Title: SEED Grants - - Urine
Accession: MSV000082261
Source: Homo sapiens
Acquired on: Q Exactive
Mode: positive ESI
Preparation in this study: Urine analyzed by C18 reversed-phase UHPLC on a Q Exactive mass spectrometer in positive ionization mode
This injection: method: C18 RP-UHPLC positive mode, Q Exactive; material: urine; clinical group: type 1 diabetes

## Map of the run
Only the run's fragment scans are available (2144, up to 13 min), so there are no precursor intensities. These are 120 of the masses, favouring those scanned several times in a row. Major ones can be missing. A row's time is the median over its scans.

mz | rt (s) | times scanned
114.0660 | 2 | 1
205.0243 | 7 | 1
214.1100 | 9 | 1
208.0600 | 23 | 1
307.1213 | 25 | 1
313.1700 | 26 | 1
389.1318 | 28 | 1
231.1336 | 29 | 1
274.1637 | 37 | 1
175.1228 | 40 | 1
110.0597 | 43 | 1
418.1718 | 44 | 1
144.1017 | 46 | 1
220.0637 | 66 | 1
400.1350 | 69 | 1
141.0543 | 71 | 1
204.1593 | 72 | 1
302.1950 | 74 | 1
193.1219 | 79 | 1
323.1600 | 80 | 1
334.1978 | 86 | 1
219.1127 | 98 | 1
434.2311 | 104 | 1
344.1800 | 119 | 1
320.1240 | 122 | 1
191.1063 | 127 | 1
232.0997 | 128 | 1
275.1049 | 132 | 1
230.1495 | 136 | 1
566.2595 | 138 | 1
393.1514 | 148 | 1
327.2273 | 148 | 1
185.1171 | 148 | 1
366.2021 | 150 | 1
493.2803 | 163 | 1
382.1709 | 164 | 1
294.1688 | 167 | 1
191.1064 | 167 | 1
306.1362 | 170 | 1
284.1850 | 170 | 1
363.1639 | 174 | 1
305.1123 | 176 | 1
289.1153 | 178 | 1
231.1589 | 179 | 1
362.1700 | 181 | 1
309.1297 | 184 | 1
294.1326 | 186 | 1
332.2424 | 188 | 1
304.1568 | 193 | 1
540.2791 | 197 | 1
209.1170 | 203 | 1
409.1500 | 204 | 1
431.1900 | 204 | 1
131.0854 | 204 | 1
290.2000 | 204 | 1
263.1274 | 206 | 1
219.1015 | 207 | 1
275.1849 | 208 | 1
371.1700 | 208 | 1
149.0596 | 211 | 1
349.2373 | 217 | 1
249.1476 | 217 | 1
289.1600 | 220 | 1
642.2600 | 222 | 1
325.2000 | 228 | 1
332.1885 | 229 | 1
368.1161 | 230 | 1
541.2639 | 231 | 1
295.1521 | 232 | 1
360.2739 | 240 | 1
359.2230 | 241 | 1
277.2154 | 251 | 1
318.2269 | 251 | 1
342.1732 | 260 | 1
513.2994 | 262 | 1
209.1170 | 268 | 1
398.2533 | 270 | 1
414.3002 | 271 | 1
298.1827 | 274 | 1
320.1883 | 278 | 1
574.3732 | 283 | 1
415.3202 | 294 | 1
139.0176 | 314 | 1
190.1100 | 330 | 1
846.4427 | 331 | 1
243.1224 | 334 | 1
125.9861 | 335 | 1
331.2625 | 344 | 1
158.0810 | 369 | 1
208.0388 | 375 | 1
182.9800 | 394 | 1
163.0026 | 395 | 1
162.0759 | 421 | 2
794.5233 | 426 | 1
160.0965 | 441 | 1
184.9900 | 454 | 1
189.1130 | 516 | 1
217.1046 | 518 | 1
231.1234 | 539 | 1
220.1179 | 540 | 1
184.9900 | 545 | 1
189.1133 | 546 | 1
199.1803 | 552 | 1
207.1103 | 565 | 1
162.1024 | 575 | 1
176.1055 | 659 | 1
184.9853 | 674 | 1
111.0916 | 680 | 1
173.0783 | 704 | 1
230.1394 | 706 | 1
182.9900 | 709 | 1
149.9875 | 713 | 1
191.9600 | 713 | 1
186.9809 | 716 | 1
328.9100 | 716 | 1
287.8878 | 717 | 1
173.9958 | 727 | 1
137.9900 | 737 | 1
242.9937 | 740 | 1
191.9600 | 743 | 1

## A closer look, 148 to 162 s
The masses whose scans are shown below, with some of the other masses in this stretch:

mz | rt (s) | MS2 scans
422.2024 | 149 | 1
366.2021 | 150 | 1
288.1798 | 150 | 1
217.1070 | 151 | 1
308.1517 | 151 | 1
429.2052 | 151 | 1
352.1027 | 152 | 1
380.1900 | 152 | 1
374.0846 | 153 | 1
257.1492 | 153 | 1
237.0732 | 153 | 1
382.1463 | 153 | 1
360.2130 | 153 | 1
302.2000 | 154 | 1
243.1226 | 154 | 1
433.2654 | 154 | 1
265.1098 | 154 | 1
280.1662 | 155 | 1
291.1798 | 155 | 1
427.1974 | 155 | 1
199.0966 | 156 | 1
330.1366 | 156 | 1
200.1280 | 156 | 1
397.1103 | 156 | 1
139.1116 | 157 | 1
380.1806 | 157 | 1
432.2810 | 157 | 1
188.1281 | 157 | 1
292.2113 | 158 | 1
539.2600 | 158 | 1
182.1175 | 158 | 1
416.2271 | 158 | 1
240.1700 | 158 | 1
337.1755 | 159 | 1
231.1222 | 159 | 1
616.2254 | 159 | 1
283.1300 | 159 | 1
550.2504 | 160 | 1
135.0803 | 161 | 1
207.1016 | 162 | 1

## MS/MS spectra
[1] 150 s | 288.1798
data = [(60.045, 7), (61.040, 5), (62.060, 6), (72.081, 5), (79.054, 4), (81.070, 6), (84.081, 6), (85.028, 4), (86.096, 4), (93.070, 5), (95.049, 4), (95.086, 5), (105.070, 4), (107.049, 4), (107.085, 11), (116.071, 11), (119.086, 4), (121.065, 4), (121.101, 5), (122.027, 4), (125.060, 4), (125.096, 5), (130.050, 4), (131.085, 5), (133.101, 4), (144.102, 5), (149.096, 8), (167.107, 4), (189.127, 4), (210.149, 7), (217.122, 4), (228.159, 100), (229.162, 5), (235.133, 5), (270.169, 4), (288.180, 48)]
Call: Best ion formula, uncertain: C14H26NO5+. (p = 0.63).
Annotated peaks:
- 60.045 C2H6NO+
- 62.060 C2H8NO+
- 72.081 C4H10N+
- 79.054 C6H7+
- 81.070 C6H9+
- 84.081 C5H10N+
- 93.070 C7H9+
- 95.086 C7H11+
- 105.070 C8H9+
- 107.085 C8H11+
- 116.071 C5H10NO2+
- 119.086 C9H11+
- 121.101 C9H13+
- 125.096 C8H13O+
- 131.085 C10H11+
- 133.101 C10H13+
- 144.102 C7H14NO2+
- 149.096 C10H13O+
- 167.107 C10H15O2+
- 210.149 C12H20NO2+ (C2H6O3 lost)
- 217.122 C14H17O2+
- 228.159 C12H22NO3+ (C2H4O2 lost)
- 235.133 C14H19O3+ (2 H2O + NH3 lost)
- 270.169 C14H24NO4+ (H2O lost)
- 288.180 C14H26NO5+ precursor

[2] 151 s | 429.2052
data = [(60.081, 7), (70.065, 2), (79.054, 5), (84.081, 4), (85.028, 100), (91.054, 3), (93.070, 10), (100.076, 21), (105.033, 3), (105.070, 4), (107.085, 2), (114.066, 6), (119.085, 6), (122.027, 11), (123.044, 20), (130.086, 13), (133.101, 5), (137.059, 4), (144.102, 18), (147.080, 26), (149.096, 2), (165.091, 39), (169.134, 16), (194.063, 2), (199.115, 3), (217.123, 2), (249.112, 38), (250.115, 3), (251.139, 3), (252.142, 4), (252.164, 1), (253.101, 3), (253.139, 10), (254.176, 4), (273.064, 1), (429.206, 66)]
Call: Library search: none. Formula candidates: C20H33N2O6S+, score 0.61. If right, neutral C20H32N2O6S, [M+H]+. If C20H33N2O6S+: fragments: 254.176 C14H24NO3+, 253.139 C9H21N2O6+, 252.142 C14H22NOS+, 249.112 C14H17O4+, 169.134 C9H17N2O+, 165.091 C10H13O2+, 147.080 C10H11O+, 144.102 C7H14NO2+, 133.101 C10H13+, 130.086 C6H12NO2+, 123.044 C7H7O2+, 122.027 C3H8NO2S+, 119.085 C9H11+, 100.076 C5H10NO+, 93.070 C7H9+, 85.028 C4H5O2+, 84.081 C5H10N+, 79.054 C6H7+, 60.081 C3H10N+.

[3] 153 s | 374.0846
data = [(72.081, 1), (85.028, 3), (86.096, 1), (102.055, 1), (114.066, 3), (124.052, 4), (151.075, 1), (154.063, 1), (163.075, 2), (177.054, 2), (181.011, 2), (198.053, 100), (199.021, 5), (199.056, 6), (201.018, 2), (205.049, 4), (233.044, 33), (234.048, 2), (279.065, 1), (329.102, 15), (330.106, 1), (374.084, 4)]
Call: Ion C16H17NNaO8+, likely [M+Na]+ of C16H17NO8; structure open. This ion alone may not settle the call. (p = 0.93).
Annotated peaks:
- 198.053 C10H9NNaO2+
- 199.021 C6H8NaO6+
- 205.049 C11H9O4+
- 233.044 C12H9O5+
- 374.084 C16H17NNaO8+ precursor

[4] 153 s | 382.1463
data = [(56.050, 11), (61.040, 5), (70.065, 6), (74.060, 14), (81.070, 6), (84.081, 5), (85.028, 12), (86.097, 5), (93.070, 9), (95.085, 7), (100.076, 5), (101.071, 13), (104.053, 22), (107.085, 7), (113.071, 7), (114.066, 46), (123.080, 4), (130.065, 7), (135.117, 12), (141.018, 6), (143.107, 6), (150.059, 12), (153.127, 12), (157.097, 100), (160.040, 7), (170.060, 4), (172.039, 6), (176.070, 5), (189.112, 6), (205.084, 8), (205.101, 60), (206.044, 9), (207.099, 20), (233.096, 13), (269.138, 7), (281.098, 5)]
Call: Ion C14H28N3O5S2+, likely [M+H]+ of C14H27N3O5S2; structure open. (p = 0.82).
Annotated peaks:
- 56.050 C3H6N+
- 70.065 C4H8N+
- 74.060 C3H8NO+
- 81.070 C6H9+
- 84.081 C5H10N+
- 85.028 C4H5O2+
- 86.097 C5H12N+
- 93.070 C7H9+
- 95.085 C7H11+
- 100.076 C5H10NO+
- 101.071 C4H9N2O+
- 104.053 C4H10NS+
- 107.085 C8H11+
- 113.071 C5H9N2O+
- 114.066 C4H8N3O+
- 123.080 C8H11O+
- 130.065 C9H8N+
- 135.117 C10H15+
- 141.018 C6H5O4+
- 143.107 C8H15O2+
- 150.059 C5H12NO2S+
- 153.127 C10H17O+
- 157.097 C7H13N2O2+
- 160.040 C9H6NO2+
- 176.070 C10H10NO2+
- 189.112 C9H17O4+
- 205.101 C8H17N2O2S+
- 206.044 C10H8NO4+
- 207.099 C8H19N2S2+
- 233.096 C9H17N2O3S+
- 281.098 C10H21N2O3S2+
Chance of each structure for C14H27N3O5S2 [M+H]+:
- Thr-Met-Met, CSCCC(NC(=O)C(CCSC)NC(=O)C(N)C(C)O)C(=O)O (0.21)
- Met-Thr-Met, CSCCC(N)C(=O)NC(C(=O)NC(CCSC)C(=O)O)C(C)O (0.14)
- not listed (0.65)

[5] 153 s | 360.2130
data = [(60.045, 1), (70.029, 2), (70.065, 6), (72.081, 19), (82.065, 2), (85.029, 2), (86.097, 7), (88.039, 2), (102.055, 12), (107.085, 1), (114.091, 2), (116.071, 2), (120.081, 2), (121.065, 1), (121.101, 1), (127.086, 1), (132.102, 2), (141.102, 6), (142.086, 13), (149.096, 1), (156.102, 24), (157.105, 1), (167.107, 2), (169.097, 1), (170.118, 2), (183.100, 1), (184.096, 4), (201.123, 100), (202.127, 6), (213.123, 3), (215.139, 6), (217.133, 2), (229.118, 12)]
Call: Ion C16H30N3O6+, likely [M+H]+ of C16H29N3O6; structure open. (p = 0.99).
Annotated peaks:
- 70.065 C4H8N+
- 72.081 C4H10N+
- 86.097 C5H12N+
- 102.055 C4H8NO2+
- 141.102 C7H13N2O+
- 142.086 C7H12NO2+
- 156.102 C8H14NO2+
- 184.096 C9H14NO3+
- 201.123 C9H17N2O3+
- 215.139 C10H19N2O3+
- 229.118 C10H17N2O4+

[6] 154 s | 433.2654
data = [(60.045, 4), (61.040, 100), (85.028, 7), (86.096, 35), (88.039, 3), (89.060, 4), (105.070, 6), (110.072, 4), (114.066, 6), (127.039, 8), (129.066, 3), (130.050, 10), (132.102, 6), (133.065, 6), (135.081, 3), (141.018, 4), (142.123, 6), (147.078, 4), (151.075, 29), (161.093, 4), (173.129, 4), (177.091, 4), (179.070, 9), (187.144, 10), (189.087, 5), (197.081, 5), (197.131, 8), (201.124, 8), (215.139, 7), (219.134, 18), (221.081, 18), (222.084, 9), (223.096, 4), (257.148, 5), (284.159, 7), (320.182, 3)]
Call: Ion C19H37N4O7+, likely [M+H]+ of C19H36N4O7; structure open. A better scan would help confirm this. (p = 0.91).
Annotated peaks:
- 85.028 C4H5O2+
- 86.096 C5H12N+
- 105.070 C8H9+
- 114.066 C4H8N3O+
- 127.039 C6H7O3+
- 130.050 C5H8NO3+
- 132.102 C6H14NO2+
- 133.065 C9H9O+
- 141.018 C6H5O4+
- 142.123 C8H16NO+
- 151.075 C9H11O2+
- 173.129 C8H17N2O2+
- 179.070 C10H11O3+
- 187.144 C9H19N2O2+
- 189.087 C7H13N2O4+
- 197.081 C10H13O4+
- 215.139 C10H19N2O3+
- 219.134 C9H19N2O4+
- 223.096 C12H15O4+
- 284.159 C13H22N3O4+

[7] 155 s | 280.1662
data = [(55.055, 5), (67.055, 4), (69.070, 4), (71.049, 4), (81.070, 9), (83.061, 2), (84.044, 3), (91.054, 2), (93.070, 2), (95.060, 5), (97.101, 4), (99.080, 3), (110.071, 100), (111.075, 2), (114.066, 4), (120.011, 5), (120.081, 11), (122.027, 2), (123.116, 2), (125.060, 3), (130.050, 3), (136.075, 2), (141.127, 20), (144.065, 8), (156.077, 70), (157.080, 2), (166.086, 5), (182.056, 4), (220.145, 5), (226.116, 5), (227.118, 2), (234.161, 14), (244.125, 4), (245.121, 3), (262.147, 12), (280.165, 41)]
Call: Level 3: C14H21N3O3 | [M+H]+ | FA 8:1 amide of histidine or isomer. The chain is known only by its carbons and double bonds.
Annotated peaks:
- 55.055 C4H7+
- 67.055 C5H7+
- 69.070 C5H9+
- 81.070 C6H9+
- 83.061 C4H7N2+
- 84.044 C4H6NO+
- 91.054 C7H7+
- 93.070 C7H9+
- 95.060 C5H7N2+
- 97.101 C7H13+
- 110.071 C5H8N3+
- 120.081 C8H10N+
- 130.050 C5H8NO3+
- 136.075 C8H10NO+
- 141.127 C9H17O+
- 144.065 C6H10NO3+
- 156.077 C6H10N3O2+
- 182.056 C7H8N3O3+ (C7H14 lost)
- 234.161 C13H20N3O+ (CH2O2 lost)
- 280.165 C14H22N3O3+ precursor

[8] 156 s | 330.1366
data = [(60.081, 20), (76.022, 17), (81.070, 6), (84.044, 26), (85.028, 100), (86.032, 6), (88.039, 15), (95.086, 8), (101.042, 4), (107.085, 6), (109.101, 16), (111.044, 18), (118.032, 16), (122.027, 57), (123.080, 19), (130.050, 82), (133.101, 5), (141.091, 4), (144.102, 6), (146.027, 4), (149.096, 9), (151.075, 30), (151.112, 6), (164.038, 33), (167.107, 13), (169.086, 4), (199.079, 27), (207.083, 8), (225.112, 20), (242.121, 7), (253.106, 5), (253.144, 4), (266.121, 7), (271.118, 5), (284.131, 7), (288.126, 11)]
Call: Ion C15H24NO5S+, likely [M+H]+ of C15H23NO5S; structure open. (p = 0.91).
Annotated peaks:
- 60.081 C3H10N+
- 76.022 C2H6NS+
- 81.070 C6H9+
- 84.044 C4H6NO+
- 85.028 C4H5O2+
- 88.039 C3H6NO2+
- 95.086 C7H11+
- 101.042 C5H9S+
- 107.085 C8H11+
- 109.101 C8H13+
- 111.044 C6H7O2+
- 118.032 C4H8NOS+
- 122.027 C3H8NO2S+
- 123.080 C8H11O+
- 130.050 C5H8NO3+
- 133.101 C10H13+
- 141.091 C8H13O2+
- 144.102 C7H14NO2+
- 146.027 C5H8NO2S+
- 149.096 C10H13O+
- 151.075 C9H11O2+
- 151.112 C10H15O+
- 164.038 C5H10NO3S+
- 167.107 C10H15O2+
- 199.079 C10H15O2S+
- 207.083 C12H15OS+
- 225.112 C12H17O4+
- 242.121 C12H20NO2S+ (C3H4O3 lost)
- 253.106 C13H17O5+ (C2H7NS lost)
- 266.121 C14H20NO2S+ (CH2O2 + H2O lost)
- 284.131 C14H22NO3S+ (CH2O2 lost)
- 288.126 C13H22NO4S+ (C2H2O lost)

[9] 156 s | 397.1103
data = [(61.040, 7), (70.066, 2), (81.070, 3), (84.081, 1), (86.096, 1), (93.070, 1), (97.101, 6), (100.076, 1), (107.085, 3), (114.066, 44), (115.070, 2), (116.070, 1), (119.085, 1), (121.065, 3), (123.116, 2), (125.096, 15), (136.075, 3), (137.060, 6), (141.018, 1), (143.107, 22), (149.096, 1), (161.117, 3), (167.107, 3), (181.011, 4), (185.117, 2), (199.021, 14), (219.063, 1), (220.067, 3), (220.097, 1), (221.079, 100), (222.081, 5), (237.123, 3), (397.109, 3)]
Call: Ion C16H22NaO10+, likely [M+Na]+ of C16H22O10; structure open. (p = 0.92).
Annotated peaks:
- 97.101 C7H13+
- 125.096 C8H13O+
- 137.060 C8H9O2+
- 143.107 C8H15O2+
- 181.011 C6H6NaO5+
- 199.021 C6H8NaO6+
- 221.079 C10H14NaO4+
- 397.109 C16H22NaO10+ precursor

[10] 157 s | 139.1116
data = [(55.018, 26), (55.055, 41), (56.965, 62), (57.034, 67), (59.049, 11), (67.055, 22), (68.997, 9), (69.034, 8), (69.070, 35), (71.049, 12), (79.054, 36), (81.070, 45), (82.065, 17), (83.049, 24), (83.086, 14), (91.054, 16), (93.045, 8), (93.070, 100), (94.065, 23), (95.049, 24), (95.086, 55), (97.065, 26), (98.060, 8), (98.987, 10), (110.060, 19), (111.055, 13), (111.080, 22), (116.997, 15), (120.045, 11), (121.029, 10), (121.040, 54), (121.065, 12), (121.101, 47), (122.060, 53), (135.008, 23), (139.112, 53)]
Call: Ion formula C9H15O+; adduct and structure open. (p = 1.00).
Annotated peaks:
- 55.018 C3H3O+ (C6H12 lost)
- 55.055 C4H7+ (C5H8O lost)
- 57.034 C3H5O+ (C6H10 lost)
- 59.049 C3H7O+ (C6H8 lost)
- 67.055 C5H7+ (C4H8O lost)
- 69.034 C4H5O+ (C5H10 lost)
- 69.070 C5H9+ (C4H6O lost)
- 71.049 C4H7O+ (C5H8 lost)
- 79.054 C6H7+ (C3H8O lost)
- 81.070 C6H9+ (C3H6O lost)
- 83.049 C5H7O+ (C4H8 lost)
- 83.086 C6H11+ (C3H4O lost)
- 91.054 C7H7+
- 93.070 C7H9+ (C2H6O lost)
- 95.049 C6H7O+ (C3H8 lost)
- 95.086 C7H11+ (C2H4O lost)
- 97.065 C6H9O+ (C3H6 lost)
- 111.080 C7H11O+ (C2H4 lost)
- 121.101 C9H13+ (H2O lost)
- 139.112 C9H15O+ precursor

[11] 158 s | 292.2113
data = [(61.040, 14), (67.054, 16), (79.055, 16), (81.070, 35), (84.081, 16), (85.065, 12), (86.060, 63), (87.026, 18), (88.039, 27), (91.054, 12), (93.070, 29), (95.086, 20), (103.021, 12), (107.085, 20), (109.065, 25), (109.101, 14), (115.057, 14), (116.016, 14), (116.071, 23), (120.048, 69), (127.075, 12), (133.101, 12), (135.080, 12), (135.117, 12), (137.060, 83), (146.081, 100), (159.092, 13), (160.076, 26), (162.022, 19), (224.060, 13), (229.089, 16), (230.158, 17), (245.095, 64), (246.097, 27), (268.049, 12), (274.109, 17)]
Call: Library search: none. No confident formula. Small ions: 146.081 C6H12NO3+, 135.117 C10H15+, 133.101 C10H13+, 116.071 C5H10NO2+, 109.101 C8H13+, 95.086 C7H11+, 93.070 C7H9+, 91.054 C7H7+, 88.039 C3H6NO2+, 86.060 C4H8NO+, 85.065 C5H9O+, 84.081 C5H10N+, 81.070 C6H9+, 79.055 C6H7+, 67.054 C5H7+.

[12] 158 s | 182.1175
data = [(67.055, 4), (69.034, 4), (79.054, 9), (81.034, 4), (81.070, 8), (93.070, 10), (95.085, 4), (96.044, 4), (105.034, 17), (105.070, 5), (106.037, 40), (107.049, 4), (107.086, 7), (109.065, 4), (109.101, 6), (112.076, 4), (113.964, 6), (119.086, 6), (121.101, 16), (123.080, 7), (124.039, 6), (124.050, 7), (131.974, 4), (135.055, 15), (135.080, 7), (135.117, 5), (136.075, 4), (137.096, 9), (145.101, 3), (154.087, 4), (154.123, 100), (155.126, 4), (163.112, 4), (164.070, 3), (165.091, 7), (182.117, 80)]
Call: Ion C10H16NO2+, likely [M+H]+ of C10H15NO2; structure open. (p = 0.85).
Annotated peaks:
- 67.055 C5H7+
- 79.054 C6H7+
- 81.070 C6H9+
- 93.070 C7H9+ (C3H7NO2 lost)
- 95.085 C7H11+ (C3H5NO2 lost)
- 105.034 C7H5O+
- 105.070 C8H9+ (C2H7NO2 lost)
- 107.086 C8H11+ (C2H5NO2 lost)
- 109.065 C7H9O+ (C3H7NO lost)
- 109.101 C8H13+ (C2H3NO2 lost)
- 119.086 C9H11+ (CH5NO2 lost)
- 121.101 C9H13+ (CH3NO2 lost)
- 123.080 C8H11O+ (C2H5NO lost)
- 124.039 C6H6NO2+ (C4H10 lost)
- 135.080 C9H11O+ (CH5NO lost)
- 137.096 C9H13O+ (CH3NO lost)
- 154.123 C9H16NO+ (CO lost)
- 165.091 C10H13O2+ (NH3 lost)
- 182.117 C10H16NO2+ precursor
Chance of each structure for C10H15NO2 [M+H]+:
- ethypicone, CCC1(CC)C(=O)NC=C(C)C1=O (0.14)
- not listed (0.86)

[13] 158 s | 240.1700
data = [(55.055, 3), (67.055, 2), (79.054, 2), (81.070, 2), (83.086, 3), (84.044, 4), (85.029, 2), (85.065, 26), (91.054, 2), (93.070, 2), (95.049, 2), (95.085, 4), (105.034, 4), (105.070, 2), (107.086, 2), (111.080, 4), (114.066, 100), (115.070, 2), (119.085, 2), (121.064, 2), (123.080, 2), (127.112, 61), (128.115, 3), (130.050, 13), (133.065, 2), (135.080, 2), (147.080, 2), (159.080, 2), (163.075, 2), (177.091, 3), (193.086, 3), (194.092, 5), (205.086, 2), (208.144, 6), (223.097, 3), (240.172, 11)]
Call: Best ion formula, uncertain: C12H22N3O2+. (p = 0.69).
Annotated peaks:
- 84.044 C4H6NO+
- 85.065 C5H9O+
- 114.066 C4H8N3O+
- 127.112 C8H15O+
- 208.144 C11H18N3O+ (CH4O lost)
- 240.172 C12H22N3O2+ precursor

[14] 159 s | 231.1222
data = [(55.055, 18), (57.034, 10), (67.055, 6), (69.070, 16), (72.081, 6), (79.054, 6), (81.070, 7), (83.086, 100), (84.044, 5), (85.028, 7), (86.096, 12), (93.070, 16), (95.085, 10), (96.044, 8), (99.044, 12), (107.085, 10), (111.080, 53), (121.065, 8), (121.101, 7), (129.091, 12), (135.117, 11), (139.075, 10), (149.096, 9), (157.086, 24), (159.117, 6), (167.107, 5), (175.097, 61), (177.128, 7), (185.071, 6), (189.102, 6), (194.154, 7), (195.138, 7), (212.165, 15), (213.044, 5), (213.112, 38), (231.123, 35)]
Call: Formula C11H18O5 ([M+H]+), rings plus double bonds: 3. No structure assigned.
Annotated peaks:
- 55.055 C4H7+
- 57.034 C3H5O+
- 67.055 C5H7+
- 69.070 C5H9+
- 79.054 C6H7+
- 81.070 C6H9+
- 83.086 C6H11+
- 85.028 C4H5O2+
- 93.070 C7H9+
- 95.085 C7H11+
- 99.044 C5H7O2+
- 107.085 C8H11+
- 111.080 C7H11O+
- 121.065 C8H9O+
- 121.101 C9H13+
- 129.091 C7H13O2+
- 135.117 C10H15+ (CH4O5 lost)
- 139.075 C8H11O2+ (C3H8O3 lost)
- 149.096 C10H13O+
- 157.086 C8H13O3+ (C3H6O2 lost)
- 167.107 C10H15O2+ (CH2O2 + H2O lost)
- 175.097 C8H15O4+ (C3H4O lost)
- 213.112 C11H17O4+ (H2O lost)
- 231.123 C11H19O5+ precursor

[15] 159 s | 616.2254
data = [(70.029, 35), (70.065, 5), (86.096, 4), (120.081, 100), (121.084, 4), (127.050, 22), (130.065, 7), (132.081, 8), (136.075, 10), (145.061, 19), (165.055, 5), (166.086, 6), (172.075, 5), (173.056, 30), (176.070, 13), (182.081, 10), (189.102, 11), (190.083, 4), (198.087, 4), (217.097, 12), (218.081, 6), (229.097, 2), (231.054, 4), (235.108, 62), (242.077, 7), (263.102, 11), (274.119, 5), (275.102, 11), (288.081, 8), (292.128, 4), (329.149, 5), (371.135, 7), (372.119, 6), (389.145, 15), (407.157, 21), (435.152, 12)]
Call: Ion C28H34N5O11+, likely [M+H]+ of C28H33N5O11; structure open. (p = 1.00).
Annotated peaks:
- 70.029 C3H4NO+
- 70.065 C4H8N+
- 120.081 C8H10N+
- 127.050 C5H7N2O2+
- 130.065 C9H8N+
- 132.081 C9H10N+
- 136.075 C8H10NO+
- 145.061 C5H9N2O3+
- 165.055 C9H9O3+
- 166.086 C9H12NO2+
- 172.075 C11H10NO+
- 173.056 C6H9N2O4+
- 176.070 C10H10NO2+
- 182.081 C9H12NO3+
- 189.102 C11H13N2O+
- 217.097 C12H13N2O2+
- 218.081 C12H12NO3+
- 235.108 C12H15N2O3+
- 242.077 C9H12N3O5+
- 263.102 C13H15N2O4+
- 274.119 C14H16N3O3+
- 275.102 C14H15N2O4+
- 292.128 C14H18N3O4+
- 329.149 C18H21N2O4+
- 371.135 C18H19N4O5+
- 372.119 C18H18N3O6+
- 407.157 C18H23N4O7+
Chance of each structure for C28H33N5O11 [M+H]+:
- NC(CC(=O)O)C(=O)NCC(=O)NC(CC(=O)O)C(=O)NC(Cc1ccccc1)C(=O)NC(Cc1ccc(O)cc1)C(=O)O (in silico) (0.21)
- not listed (0.79)

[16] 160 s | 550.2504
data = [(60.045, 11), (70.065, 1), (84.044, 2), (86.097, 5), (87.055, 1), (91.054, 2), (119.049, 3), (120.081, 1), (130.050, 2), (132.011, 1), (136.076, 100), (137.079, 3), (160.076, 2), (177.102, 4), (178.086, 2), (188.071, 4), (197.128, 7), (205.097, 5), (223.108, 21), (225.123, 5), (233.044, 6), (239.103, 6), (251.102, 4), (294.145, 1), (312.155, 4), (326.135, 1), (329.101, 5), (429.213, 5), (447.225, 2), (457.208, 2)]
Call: Ion C25H36N5O9+, likely [M+H]+ of C25H35N5O9; structure open. (p = 0.98).
Annotated peaks:
- 60.045 C2H6NO+
- 86.097 C5H12N+
- 136.076 C8H10NO+
- 197.128 C10H17N2O2+
- 205.097 C11H13N2O2+
- 223.108 C11H15N2O3+
- 225.123 C11H17N2O3+
- 233.044 C12H9O5+
- 239.103 C11H15N2O4+
- 329.101 C18H17O6+
Chance of each structure for C25H35N5O9 [M+H]+:
- CC(C)CC(NC(=O)C1CCC(=O)N1)C(=O)NC(CO)C(=O)NC(Cc1ccc(O)cc1)C(=O)NCC(=O)O (in silico) (0.12)
- CCC(C)C(NC(=O)C1CCC(=O)N1)C(=O)NC(CO)C(=O)NC(Cc1ccc(O)cc1)C(=O)NCC(=O)O (in silico) (0.04)
- not listed (0.84)

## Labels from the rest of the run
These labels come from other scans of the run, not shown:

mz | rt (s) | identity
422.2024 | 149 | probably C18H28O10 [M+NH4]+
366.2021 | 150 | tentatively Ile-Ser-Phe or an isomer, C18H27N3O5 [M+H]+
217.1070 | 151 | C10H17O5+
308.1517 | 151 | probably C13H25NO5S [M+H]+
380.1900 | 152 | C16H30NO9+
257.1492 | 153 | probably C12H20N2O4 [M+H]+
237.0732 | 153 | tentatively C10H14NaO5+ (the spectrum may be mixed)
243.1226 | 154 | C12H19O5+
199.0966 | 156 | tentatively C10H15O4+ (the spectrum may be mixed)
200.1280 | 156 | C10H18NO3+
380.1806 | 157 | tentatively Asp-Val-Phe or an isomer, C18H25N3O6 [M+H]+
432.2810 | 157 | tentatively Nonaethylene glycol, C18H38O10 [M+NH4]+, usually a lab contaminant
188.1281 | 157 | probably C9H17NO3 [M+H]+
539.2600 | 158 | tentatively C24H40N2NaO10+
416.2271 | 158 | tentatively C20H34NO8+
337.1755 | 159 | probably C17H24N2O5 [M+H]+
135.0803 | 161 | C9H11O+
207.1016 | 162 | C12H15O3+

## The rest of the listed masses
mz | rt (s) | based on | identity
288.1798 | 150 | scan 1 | tentatively C14H26NO5+
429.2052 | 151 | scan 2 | unassigned
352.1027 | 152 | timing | probably [M+H]+ of the molecule that gives 374.0846 (C16H17NO8)
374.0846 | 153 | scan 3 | probably C16H17NO8 [M+Na]+
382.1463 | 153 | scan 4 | probably C14H27N3O5S2 [M+H]+
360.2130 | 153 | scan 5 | probably C16H29N3O6 [M+H]+
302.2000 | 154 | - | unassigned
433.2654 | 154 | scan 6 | probably C19H36N4O7 [M+H]+
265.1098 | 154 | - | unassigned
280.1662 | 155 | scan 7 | tentatively FA 8:1 amide of histidine or an isomer, C14H21N3O3 [M+H]+
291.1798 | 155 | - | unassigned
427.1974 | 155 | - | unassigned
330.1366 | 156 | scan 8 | probably C15H23NO5S [M+H]+
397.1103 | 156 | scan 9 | probably C16H22O10 [M+Na]+
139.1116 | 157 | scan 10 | C9H15O+
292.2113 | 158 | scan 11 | unassigned
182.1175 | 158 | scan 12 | probably C10H15NO2 [M+H]+
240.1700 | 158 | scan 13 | tentatively C12H22N3O2+
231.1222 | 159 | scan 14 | probably C11H18O5 [M+H]+
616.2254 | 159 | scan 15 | probably C28H33N5O11 [M+H]+
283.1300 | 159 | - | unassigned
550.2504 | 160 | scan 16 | probably C25H35N5O9 [M+H]+

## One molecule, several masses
- At 153 s, 2 masses probably come from one molecule, C16H17NO8: 374.0846 [M+Na]+ and 352.1027 [M+H]+.